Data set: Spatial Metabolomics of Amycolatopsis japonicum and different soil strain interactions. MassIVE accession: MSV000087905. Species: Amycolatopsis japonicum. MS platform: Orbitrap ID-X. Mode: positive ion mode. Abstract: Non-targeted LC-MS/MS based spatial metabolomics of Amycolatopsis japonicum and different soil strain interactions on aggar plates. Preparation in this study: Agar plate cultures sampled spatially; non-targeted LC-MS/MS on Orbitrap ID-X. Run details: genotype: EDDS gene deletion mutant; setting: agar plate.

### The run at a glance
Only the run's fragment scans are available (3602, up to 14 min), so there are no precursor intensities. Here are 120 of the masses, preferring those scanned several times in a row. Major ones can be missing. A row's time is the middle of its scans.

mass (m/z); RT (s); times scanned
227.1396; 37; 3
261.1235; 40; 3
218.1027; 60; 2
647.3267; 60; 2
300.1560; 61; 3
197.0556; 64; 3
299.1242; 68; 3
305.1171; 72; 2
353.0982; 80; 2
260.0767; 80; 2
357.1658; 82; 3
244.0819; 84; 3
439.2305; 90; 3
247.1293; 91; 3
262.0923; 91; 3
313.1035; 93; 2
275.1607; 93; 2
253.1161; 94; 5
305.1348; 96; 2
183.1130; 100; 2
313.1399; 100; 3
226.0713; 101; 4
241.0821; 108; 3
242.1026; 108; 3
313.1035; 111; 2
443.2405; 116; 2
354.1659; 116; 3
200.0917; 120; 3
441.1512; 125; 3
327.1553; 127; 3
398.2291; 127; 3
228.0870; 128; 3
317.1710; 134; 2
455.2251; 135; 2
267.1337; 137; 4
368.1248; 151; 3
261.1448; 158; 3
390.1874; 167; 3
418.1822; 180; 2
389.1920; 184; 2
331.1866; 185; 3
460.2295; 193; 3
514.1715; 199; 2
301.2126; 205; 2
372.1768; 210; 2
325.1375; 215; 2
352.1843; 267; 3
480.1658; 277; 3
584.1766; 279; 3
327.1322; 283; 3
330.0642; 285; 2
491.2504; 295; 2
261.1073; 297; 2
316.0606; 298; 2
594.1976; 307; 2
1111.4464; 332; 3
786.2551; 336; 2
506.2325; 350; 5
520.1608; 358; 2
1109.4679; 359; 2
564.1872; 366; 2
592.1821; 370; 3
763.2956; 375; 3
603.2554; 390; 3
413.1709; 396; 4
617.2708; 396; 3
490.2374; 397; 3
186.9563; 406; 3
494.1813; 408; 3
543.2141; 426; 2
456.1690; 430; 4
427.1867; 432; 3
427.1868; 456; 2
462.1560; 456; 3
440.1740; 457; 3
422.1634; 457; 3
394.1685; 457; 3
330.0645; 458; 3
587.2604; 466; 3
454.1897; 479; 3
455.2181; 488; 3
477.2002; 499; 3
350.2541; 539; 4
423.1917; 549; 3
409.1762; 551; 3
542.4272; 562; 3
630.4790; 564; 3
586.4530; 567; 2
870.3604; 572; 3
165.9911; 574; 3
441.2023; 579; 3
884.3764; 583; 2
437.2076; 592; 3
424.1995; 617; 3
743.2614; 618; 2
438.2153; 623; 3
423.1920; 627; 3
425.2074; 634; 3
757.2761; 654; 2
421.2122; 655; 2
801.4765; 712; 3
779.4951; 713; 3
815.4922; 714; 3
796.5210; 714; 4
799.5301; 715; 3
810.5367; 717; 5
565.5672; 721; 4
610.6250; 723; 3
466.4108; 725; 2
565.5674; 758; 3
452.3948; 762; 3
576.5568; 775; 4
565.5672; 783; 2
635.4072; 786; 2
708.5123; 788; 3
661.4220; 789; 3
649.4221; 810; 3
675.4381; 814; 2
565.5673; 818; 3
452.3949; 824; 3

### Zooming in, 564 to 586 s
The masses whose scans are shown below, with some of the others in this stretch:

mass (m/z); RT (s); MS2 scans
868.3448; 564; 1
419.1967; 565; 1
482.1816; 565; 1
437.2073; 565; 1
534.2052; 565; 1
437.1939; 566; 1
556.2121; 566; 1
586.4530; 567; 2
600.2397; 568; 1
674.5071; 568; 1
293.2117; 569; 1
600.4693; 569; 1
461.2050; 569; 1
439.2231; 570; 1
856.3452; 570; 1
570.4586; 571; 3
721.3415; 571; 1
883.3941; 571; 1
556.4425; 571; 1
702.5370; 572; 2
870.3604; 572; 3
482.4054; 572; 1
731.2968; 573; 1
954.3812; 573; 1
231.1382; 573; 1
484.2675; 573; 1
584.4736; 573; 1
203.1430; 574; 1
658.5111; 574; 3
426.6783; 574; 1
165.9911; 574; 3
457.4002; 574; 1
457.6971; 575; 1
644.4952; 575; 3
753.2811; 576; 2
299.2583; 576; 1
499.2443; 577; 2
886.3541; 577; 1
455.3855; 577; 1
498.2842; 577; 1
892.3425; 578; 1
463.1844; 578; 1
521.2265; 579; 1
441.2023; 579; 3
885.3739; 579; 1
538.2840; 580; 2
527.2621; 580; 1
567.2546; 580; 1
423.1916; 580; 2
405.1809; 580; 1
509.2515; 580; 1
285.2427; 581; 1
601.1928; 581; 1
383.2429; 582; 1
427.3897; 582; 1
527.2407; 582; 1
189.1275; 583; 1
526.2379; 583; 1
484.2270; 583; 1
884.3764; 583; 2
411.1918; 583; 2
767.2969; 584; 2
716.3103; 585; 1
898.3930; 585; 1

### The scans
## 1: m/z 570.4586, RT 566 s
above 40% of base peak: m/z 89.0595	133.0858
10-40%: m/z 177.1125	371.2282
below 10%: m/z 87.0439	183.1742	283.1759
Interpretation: C29H64NO9+; most likely C29H60O9 as [M+NH4]+. No structure assigned. Class: Organooxygen compounds.
Chance of each structure for C29H60O9 [M+NH4]+: CCCCCCCCCCCC(C)OCCOCCOCCOCCOCCOCCOCCOCCO (0.26) | CCCCCCCCCCCCCOCCOCCOCCOCCOCCOCCOCCOCCO (0.14) | CCCCCCCCCCC(CC)OCCOCCOCCOCCOCCOCCOCCOCCO (in silico) (0.04) | CCCCCCC(CCCCCC)OCCOCCOCCOCCOCCOCCOCCOCCO (in silico) (0.03) | something else (0.53)
Assigned peaks: 87.0439: C4H7O2+ | 89.0595: C4H9O2+ | 133.0858: C6H13O3+ | 177.1125: C8H17O4+ | 183.1742: C12H23O+ | 283.1759: C12H27O7+ | 371.2282: C16H35O9+

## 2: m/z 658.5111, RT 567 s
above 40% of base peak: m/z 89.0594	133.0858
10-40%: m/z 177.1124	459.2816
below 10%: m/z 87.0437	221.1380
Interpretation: C33H72NO11+; most likely C33H68O11 as [M+NH4]+. No structure assigned.
Chance of each structure for C33H68O11 [M+NH4]+: C13-Alcohol-10-ethoxylate, CCCCCCCCCCCCCOCCOCCOCCOCCOCCOCCOCCOCCOCCOCCO (0.23) | CCCCCCCCCCCC(C)OCCOCCOCCOCCOCCOCCOCCOCCOCCOCCO (0.20) | CC(C)CCCCCCCCCCOCCOCCOCCOCCOCCOCCOCCOCCOCCOCCO (0.05) | something else (0.52)
Assigned peaks: 87.0437: C4H7O2+ | 89.0594: C4H9O2+ | 133.0858: C6H13O3+ | 177.1124: C8H17O4+ | 221.1380: C10H21O5+

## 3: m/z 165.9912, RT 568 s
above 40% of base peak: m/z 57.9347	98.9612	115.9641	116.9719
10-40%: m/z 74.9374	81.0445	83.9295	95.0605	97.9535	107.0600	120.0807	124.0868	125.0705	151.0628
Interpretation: Reads as inorganic or metal-containing ion.

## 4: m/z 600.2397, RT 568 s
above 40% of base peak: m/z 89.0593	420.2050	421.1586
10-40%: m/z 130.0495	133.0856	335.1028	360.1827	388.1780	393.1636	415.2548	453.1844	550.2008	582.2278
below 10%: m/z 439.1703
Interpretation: Precursor loses H2O to 582.2278. Small ions: 133.0856 C6H13O3+, 130.0495 C5H8NO3+, 89.0593 C4H9O2+. Often a marker: 133.0856 (polyethylene glycol unit), 89.0593 (polyethylene glycol unit); isomers are possible.

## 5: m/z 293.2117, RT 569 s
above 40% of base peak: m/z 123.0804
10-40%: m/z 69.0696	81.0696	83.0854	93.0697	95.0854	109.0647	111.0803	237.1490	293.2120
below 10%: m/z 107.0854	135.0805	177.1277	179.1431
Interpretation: Ion formula C18H29O3+; adduct and structure open.
Assigned peaks: 69.0696: C5H9+ | 81.0696: C6H9+ | 83.0854: C6H11+ | 93.0697: C7H9+ | 95.0854: C7H11+ | 107.0854: C8H11+ | 109.0647: C7H9O+ | 111.0803: C7H11O+ | 123.0804: C8H11O+ | 135.0805: C9H11O+ | 177.1277: C12H17O+ | 179.1431: C12H19O+ | 237.1490: C14H21O3+ (C4H8 lost) | 293.2120: C18H29O3+ precursor

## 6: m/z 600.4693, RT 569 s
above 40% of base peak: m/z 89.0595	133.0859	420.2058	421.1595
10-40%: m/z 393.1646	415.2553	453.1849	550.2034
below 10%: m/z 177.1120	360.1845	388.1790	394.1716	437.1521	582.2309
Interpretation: Tentatively Polidocanol, CCCCCCCCCCCCOCCOCCOCCOCCOCCOCCOCCOCCOCCO or a related isomer (C30H62O10, [M+NH4]+).

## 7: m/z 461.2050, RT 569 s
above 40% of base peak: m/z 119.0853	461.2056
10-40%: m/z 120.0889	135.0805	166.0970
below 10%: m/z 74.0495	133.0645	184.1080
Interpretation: Tentatively streptophenazine M, COC(=O)c1cccc2nc3c(C(O)C(CCCCC(C)C)C(=O)OC)cccc3nc12 or a related isomer (C25H30N2O5, [M+Na]+). This ion alone may not settle the call.
Assigned peaks: 119.0853: C9H11+ | 133.0645: C9H9O+ | 135.0805: C9H11O+ | 461.2056: C25H30N2NaO5+ precursor

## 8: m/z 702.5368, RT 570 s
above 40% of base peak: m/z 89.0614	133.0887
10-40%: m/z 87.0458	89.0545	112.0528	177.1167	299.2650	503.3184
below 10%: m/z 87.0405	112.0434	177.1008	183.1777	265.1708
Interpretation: Best ion formula, uncertain: C35H76NO12+. Much of the strong signal is not assigned to this ion.

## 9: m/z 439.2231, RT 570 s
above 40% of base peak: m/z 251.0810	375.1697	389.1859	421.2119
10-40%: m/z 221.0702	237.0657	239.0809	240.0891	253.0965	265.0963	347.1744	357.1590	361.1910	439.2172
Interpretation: Comes out with scan 7, and the two masses fit one molecule, C25H30N2O5, as [M+Na]+ there and [M+H]+ here. That would make the ion C25H31N2O5+.
Chance of each structure for C25H30N2O5 [M+H]+: Streptophenazine G, CCC(C)CCCC(O)C(C(=O)OC)c1cccc2nc3c(C(=O)OC)cccc3nc12 (0.15) | CCC(C)CCCC(C(=O)OC)C(O)c1cccc2nc3c(C(=O)OC)cccc3nc12 (0.14) | streptophenazine M, COC(=O)c1cccc2nc3c(C(O)C(CCCCC(C)C)C(=O)OC)cccc3nc12 (0.07) | Streptophenazine F, COC(=O)c1cccc2nc3c(C(C(=O)OC)C(O)CCCCC(C)C)cccc3nc12 (0.05) | something else (0.59)
Assigned peaks: 221.0702: C14H9N2O+ | 237.0657: C14H9N2O2+ | 239.0809: C14H11N2O2+ | 240.0891: C14H12N2O2+• | 251.0810: C15H11N2O2+ | 253.0965: C15H13N2O2+ | 265.0963: C16H13N2O2+ | 347.1744: C22H23N2O2+ (C3H8O3 lost) | 357.1590: C23H21N2O2+ | 361.1910: C23H25N2O2+ (C2H6O3 lost) | 375.1697: C23H23N2O3+ | 389.1859: C24H25N2O3+ | 421.2119: C25H29N2O4+ (H2O lost)

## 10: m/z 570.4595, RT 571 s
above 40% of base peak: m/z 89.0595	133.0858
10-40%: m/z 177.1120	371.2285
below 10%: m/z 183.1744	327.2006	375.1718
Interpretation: C29H64NO9+; most likely C29H60O9 as [M+NH4]+. No structure assigned.
Chance of each structure for C29H60O9 [M+NH4]+: CCCCCCCCCCCC(C)OCCOCCOCCOCCOCCOCCOCCOCCO (0.26) | CCCCCCCCCCCCCOCCOCCOCCOCCOCCOCCOCCOCCO (0.14) | CCCCCCCCCCC(CC)OCCOCCOCCOCCOCCOCCOCCOCCO (in silico) (0.04) | CCCCCCC(CCCCCC)OCCOCCOCCOCCOCCOCCOCCOCCO (in silico) (0.03) | something else (0.53)
Assigned peaks: 89.0595: C4H9O2+ | 133.0858: C6H13O3+ | 177.1120: C8H17O4+ | 183.1744: C12H23O+ | 327.2006: C14H31O8+ | 371.2285: C16H35O9+

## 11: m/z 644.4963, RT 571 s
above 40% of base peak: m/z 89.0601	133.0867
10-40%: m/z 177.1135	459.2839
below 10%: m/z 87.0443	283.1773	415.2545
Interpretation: C32H70NO11+; most likely C32H66O11 as [M+NH4]+. No structure assigned.
Chance of each structure for C32H66O11 [M+NH4]+: CCCCCCCCCCCCOCCOCCOCCOCCOCCOCCOCCOCCOCCOCCO (0.37) | CC(C)CC(C)CC(CC(C)C)OCCOCCOCCOCCOCCOCCOCCOCCOCCOCCO (0.06) | CCCCCCCCCCC(C)OCCOCCOCCOCCOCCOCCOCCOCCOCCOCCO (in silico) (0.04) | something else (0.53)
Assigned peaks: 87.0443: C4H7O2+ | 89.0601: C4H9O2+ | 133.0867: C6H13O3+ | 415.2545: C18H39O10+

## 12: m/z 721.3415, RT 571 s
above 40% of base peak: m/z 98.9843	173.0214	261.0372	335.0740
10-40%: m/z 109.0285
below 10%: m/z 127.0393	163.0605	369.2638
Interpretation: Small ions: 163.0605 C6H11O5+, 127.0393 C6H7O3+, 109.0285 C6H5O2+.

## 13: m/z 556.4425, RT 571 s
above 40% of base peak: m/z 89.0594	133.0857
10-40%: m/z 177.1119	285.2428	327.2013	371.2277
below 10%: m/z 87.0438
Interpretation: Likely Octaethylene glycol monododecyl ether, CCCCCCCCCCCCOCCOCCOCCOCCOCCOCCOCCOCCO or a close isomer (C28H58O9, [M+NH4]+).
Assigned peaks: 87.0438: C4H7O2+ | 89.0594: C4H9O2+ | 133.0857: C6H13O3+ | 177.1119: C8H17O4+ | 285.2428: C17H33O3+ | 327.2013: C14H31O8+ | 371.2277: C16H35O9+

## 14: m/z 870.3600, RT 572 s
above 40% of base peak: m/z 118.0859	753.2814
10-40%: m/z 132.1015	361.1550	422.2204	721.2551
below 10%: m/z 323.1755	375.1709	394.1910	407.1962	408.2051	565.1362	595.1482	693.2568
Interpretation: Small ions: 132.1015 C6H14NO2+, 118.0859 C5H12NO2+.

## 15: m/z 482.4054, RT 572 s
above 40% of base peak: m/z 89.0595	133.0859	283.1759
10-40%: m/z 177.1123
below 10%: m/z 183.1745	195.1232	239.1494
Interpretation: C25H56NO7+; most likely C25H52O7 as [M+NH4]+. No structure assigned. Class: Organooxygen compounds.
Chance of each structure for C25H52O7 [M+NH4]+: CCCCCCCCCCCCCOCCOCCOCCOCCOCCOCCO (0.27) | CCCCCCCCCCCC(C)OCCOCCOCCOCCOCCOCCO (in silico) (0.08) | something else (0.65)
Assigned peaks: 183.1745: C12H23O+ | 195.1232: C8H19O5+ | 239.1494: C10H23O6+ | 283.1759: C12H27O7+

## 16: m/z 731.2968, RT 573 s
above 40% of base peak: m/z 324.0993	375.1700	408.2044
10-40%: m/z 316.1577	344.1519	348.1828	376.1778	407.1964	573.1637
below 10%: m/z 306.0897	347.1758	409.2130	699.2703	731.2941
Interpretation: Tentative formulas, best first: C43H43N2O9+, score 0.11.

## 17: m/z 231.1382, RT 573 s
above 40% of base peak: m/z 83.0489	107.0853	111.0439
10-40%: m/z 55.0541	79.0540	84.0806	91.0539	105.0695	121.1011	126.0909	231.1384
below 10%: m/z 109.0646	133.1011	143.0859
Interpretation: Small ions: 143.0859 C11H11+, 133.1011 C10H13+, 121.1011 C9H13+, 111.0439 C6H7O2+, 109.0646 C7H9O+, 107.0853 C8H11+, 105.0695 C8H9+, 91.0539 C7H7+, 84.0806 C5H10N+, 83.0489 C5H7O+, 79.0540 C6H7+, 55.0541 C4H7+. Often a marker: 91.0539 (benzyl or tropylium), 84.0806 (lysine or pipecolate immonium); isomers are possible.

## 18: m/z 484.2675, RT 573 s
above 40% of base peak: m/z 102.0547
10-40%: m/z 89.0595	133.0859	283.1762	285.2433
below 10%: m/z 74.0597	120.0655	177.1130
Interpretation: Tentative formulas, best first: C26H39NNaO6+, score 0.21. Small ions: 133.0859 C6H13O3+, 120.0655 C4H10NO3+, 102.0547 C4H8NO2+, 89.0595 C4H9O2+, 74.0597 C3H8NO+. Often a marker: 89.0595 (polyethylene glycol unit); isomers are possible.

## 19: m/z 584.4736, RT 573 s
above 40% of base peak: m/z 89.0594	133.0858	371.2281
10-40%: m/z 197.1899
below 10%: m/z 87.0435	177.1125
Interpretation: Tentatively CCCCCCCCCCCCCCOCCOCCOCCOCCOCCOCCOCCOCCO or a related isomer (C30H62O9, [M+NH4]+). Class: Organooxygen compounds.
Assigned peaks: 87.0435: C4H7O2+ | 89.0594: C4H9O2+ | 133.0858: C6H13O3+ | 177.1125: C8H17O4+ | 197.1899: C13H25O+ | 371.2281: C16H35O9+

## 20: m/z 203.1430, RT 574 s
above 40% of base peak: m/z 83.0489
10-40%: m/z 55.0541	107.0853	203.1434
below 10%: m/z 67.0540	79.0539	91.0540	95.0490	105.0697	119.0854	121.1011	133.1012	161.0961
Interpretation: Ion formula C14H19O+; adduct and structure open.
Assigned peaks: 55.0541: C4H7+ | 67.0540: C5H7+ | 79.0539: C6H7+ | 83.0489: C5H7O+ | 91.0540: C7H7+ | 95.0490: C6H7O+ | 105.0697: C8H9+ (C6H10O lost) | 107.0853: C8H11+ (C6H8O lost) | 119.0854: C9H11+ (C5H8O lost) | 121.1011: C9H13+ (C5H6O lost) | 133.1012: C10H13+ (C4H6O lost) | 161.0961: C11H13O+ (C3H6 lost) | 203.1434: C14H19O+ precursor

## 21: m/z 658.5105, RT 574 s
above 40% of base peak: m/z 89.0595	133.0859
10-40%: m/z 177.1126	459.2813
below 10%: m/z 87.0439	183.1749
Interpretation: C33H72NO11+; most likely C33H68O11 as [M+NH4]+. No structure assigned.
Chance of each structure for C33H68O11 [M+NH4]+: C13-Alcohol-10-ethoxylate, CCCCCCCCCCCCCOCCOCCOCCOCCOCCOCCOCCOCCOCCOCCO (0.23) | CCCCCCCCCCCC(C)OCCOCCOCCOCCOCCOCCOCCOCCOCCOCCO (0.20) | CC(C)CCCCCCCCCCOCCOCCOCCOCCOCCOCCOCCOCCOCCOCCO (0.05) | something else (0.52)
Assigned peaks: 87.0439: C4H7O2+ | 89.0595: C4H9O2+ | 133.0859: C6H13O3+ | 177.1126: C8H17O4+ | 183.1749: C12H23O+ | 459.2813: C20H43O11+

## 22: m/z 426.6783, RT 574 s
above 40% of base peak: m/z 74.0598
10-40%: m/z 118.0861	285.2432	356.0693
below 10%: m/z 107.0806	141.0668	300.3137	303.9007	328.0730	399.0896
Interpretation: Small ions: 118.0861 C5H12NO2+, 74.0598 C3H8NO+.

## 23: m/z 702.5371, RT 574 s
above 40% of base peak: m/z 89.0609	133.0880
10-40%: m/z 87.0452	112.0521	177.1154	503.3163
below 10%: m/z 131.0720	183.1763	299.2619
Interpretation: Best ion formula, uncertain: C35H76NO12+.

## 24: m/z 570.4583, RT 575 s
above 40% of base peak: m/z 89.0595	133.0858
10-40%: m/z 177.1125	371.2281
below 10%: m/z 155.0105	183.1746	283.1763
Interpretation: C29H64NO9+; most likely C29H60O9 as [M+NH4]+. No structure assigned. Class: Organooxygen compounds.
Chance of each structure for C29H60O9 [M+NH4]+: CCCCCCCCCCCC(C)OCCOCCOCCOCCOCCOCCOCCOCCO (0.26) | CCCCCCCCCCCCCOCCOCCOCCOCCOCCOCCOCCOCCO (0.14) | CCCCCCCCCCC(CC)OCCOCCOCCOCCOCCOCCOCCOCCO (in silico) (0.04) | CCCCCCC(CCCCCC)OCCOCCOCCOCCOCCOCCOCCOCCO (in silico) (0.03) | something else (0.53)
Assigned peaks: 89.0595: C4H9O2+ | 133.0858: C6H13O3+ | 177.1125: C8H17O4+ | 183.1746: C12H23O+ | 371.2281: C16H35O9+

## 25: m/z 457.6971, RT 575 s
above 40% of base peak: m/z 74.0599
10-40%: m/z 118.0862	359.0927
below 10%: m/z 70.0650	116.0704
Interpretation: Small ions: 118.0862 C5H12NO2+, 116.0704 C5H10NO2+, 74.0599 C3H8NO+, 70.0650 C4H8N+.

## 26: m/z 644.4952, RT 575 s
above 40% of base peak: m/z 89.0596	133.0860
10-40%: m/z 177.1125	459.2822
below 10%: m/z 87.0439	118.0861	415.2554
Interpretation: C32H70NO11+; most likely C32H66O11 as [M+NH4]+. No structure assigned.
Chance of each structure for C32H66O11 [M+NH4]+: CCCCCCCCCCCCOCCOCCOCCOCCOCCOCCOCCOCCOCCOCCO (0.37) | CC(C)CC(C)CC(CC(C)C)OCCOCCOCCOCCOCCOCCOCCOCCOCCOCCO (0.06) | CCCCCCCCCCC(C)OCCOCCOCCOCCOCCOCCOCCOCCOCCOCCO (in silico) (0.04) | something else (0.53)
Assigned peaks: 87.0439: C4H7O2+ | 89.0596: C4H9O2+ | 133.0860: C6H13O3+ | 177.1125: C8H17O4+

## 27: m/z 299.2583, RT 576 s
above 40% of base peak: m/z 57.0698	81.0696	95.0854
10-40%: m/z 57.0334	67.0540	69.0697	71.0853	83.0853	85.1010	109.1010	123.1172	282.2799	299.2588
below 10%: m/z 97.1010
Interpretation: Ion formula C18H35O3+; adduct and structure open. Class: Glycerolipids.
Assigned peaks: 57.0334: C3H5O+ | 57.0698: C4H9+ | 67.0540: C5H7+ | 69.0697: C5H9+ | 71.0853: C5H11+ | 81.0696: C6H9+ | 83.0853: C6H11+ | 85.1010: C6H13+ | 95.0854: C7H11+ | 97.1010: C7H13+ | 109.1010: C8H13+ | 123.1172: C9H15+ | 299.2588: C18H35O3+ precursor

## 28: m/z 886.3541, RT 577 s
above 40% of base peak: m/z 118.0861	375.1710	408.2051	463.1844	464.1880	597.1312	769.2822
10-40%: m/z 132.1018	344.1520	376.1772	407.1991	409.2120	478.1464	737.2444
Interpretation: Small ions: 132.1018 C6H14NO2+, 118.0861 C5H12NO2+.

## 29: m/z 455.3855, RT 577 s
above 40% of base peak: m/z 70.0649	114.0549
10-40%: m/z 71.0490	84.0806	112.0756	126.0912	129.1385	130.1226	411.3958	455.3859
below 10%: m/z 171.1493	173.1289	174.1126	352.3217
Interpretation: Ion formula C26H51N2O4+; adduct and structure open.
Assigned peaks: 70.0649: C4H8N+ | 71.0490: C4H7O+ | 84.0806: C5H10N+ | 112.0756: C6H10NO+ | 114.0549: C5H8NO2+ | 126.0912: C7H12NO+ | 129.1385: C7H17N2+ | 130.1226: C7H16NO+ | 171.1493: C9H19N2O+ | 173.1289: C8H17N2O2+ | 174.1126: C8H16NO3+ | 352.3217: C22H42NO2+ | 455.3859: C26H51N2O4+ precursor

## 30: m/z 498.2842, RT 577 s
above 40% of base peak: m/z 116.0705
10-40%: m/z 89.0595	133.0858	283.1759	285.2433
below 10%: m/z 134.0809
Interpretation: Small ions: 134.0809 C5H12NO3+, 133.0858 C6H13O3+, 116.0705 C5H10NO2+, 89.0595 C4H9O2+. Often a marker: 89.0595 (polyethylene glycol unit); isomers are possible.

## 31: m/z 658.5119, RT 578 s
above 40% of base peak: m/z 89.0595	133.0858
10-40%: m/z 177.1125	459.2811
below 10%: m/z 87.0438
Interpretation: C33H72NO11+; most likely C33H68O11 as [M+NH4]+. No structure assigned. Class: Organooxygen compounds.
Chance of each structure for C33H68O11 [M+NH4]+: C13-Alcohol-10-ethoxylate, CCCCCCCCCCCCCOCCOCCOCCOCCOCCOCCOCCOCCOCCOCCO (0.23) | CCCCCCCCCCCC(C)OCCOCCOCCOCCOCCOCCOCCOCCOCCOCCO (0.20) | CC(C)CCCCCCCCCCOCCOCCOCCOCCOCCOCCOCCOCCOCCOCCO (0.05) | something else (0.52)
Assigned peaks: 87.0438: C4H7O2+ | 89.0595: C4H9O2+ | 133.0858: C6H13O3+ | 177.1125: C8H17O4+ | 459.2811: C20H43O11+

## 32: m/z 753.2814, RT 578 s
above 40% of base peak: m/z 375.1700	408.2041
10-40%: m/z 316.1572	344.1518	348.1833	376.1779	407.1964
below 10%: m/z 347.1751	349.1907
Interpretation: Tentative formulas, best first: C45H41N2O9+, score 0.22.

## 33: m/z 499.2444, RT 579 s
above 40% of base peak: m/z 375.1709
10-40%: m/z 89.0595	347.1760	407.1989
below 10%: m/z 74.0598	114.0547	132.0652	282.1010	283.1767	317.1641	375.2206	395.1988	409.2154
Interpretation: Small ions: 132.0652 C5H10NO3+, 114.0547 C5H8NO2+, 89.0595 C4H9O2+, 74.0598 C3H8NO+.

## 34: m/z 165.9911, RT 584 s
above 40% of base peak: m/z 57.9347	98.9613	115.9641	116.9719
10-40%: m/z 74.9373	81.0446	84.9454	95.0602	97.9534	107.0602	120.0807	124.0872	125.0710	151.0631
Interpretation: Reads as inorganic or metal-containing ion.

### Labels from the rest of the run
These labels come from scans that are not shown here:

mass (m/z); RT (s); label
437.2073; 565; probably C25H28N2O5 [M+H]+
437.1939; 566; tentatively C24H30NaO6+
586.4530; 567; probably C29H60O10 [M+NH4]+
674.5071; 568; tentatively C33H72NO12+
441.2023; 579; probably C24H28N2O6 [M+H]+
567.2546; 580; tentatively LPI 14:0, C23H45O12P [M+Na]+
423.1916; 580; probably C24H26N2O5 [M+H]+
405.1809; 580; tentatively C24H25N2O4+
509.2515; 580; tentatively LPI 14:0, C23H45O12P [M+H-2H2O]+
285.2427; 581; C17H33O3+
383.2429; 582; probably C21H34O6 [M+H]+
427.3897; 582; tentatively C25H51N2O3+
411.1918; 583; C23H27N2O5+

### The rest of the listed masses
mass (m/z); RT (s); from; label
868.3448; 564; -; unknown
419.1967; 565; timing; probably [M+H-H2O]+ of the molecule that gives 437.2073 (C25H28N2O5)
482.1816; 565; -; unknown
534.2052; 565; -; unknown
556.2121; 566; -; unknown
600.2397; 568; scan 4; unknown
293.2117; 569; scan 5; C18H29O3+
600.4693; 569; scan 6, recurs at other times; tentatively Polidocanol or an isomer, C30H62O10 [M+NH4]+, usually a lab contaminant (perhaps background, or a peak's tail)
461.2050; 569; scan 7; tentatively streptophenazine M or an isomer, C25H30N2O5 [M+Na]+
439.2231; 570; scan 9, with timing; probably [M+H]+ of the molecule that gives 461.2050 (tentatively streptophenazine M or an isomer)
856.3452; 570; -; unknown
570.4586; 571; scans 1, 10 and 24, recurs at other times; probably C29H60O9 [M+NH4]+ (perhaps background, or a peak's tail)
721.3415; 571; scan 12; unknown
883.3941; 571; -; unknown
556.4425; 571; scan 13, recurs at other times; likely Octaethylene glycol monododecyl ether or an isomer, C28H58O9 [M+NH4]+, usually a lab contaminant (perhaps background, or a peak's tail)
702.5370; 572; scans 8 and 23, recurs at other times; tentatively C35H76NO12+ (the spectrum may be mixed) (perhaps background, or a peak's tail)
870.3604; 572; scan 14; unknown
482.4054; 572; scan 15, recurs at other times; probably C25H52O7 [M+NH4]+ (perhaps background, or a peak's tail)
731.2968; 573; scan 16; unknown
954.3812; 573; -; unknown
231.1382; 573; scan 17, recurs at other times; unknown (perhaps background, or a peak's tail)
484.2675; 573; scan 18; unknown
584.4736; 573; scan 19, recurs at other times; tentatively CCCCCCCCCCCCCCOCCOCCOCCOCCOCCOCCOCCOCCO or an isomer, C30H62O9 [M+NH4]+, usually a lab contaminant (perhaps background, or a peak's tail)
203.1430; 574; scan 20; C14H19O+
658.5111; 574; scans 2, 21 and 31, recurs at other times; probably C33H68O11 [M+NH4]+ (perhaps background, or a peak's tail)
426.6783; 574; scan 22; unknown
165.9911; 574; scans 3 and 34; probably an inorganic or metal-containing ion
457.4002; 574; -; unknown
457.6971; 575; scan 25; unknown
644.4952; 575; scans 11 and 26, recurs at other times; probably C32H66O11 [M+NH4]+ (perhaps background, or a peak's tail)
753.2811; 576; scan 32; unknown
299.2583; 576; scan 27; C18H35O3+
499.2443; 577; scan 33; unknown
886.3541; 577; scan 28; unknown
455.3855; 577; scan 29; C26H51N2O4+
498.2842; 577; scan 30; unknown
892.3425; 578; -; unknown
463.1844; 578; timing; probably [M+Na]+ of the molecule that gives 441.2023 (C24H28N2O6)
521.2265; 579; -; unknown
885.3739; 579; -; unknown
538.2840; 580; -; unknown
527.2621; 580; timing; probably [M+H-H2O]+ of the molecule that gives 509.2515 (tentatively LPI 14:0)
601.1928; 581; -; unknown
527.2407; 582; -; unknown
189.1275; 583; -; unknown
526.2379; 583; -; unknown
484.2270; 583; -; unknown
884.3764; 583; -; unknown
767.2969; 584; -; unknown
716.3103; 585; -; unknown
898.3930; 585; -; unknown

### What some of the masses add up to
- At 565 s, 2 masses probably come from one molecule, C25H28N2O5: 437.2073 [M+H]+ and 419.1967 [M+H-H2O]+.
- At 569 s, 2 masses probably come from one molecule, tentatively streptophenazine M or an isomer (C25H30N2O5): 461.2050 [M+Na]+ and 439.2231 [M+H]+.
- At 579 s, 2 masses probably come from one molecule, C24H28N2O6: 441.2023 [M+H]+ and 463.1844 [M+Na]+.
- At 580 s, 2 masses probably come from one molecule, tentatively LPI 14:0 (C23H45O12P): 509.2515 [M+H-2H2O]+ and 527.2621 [M+H-H2O]+.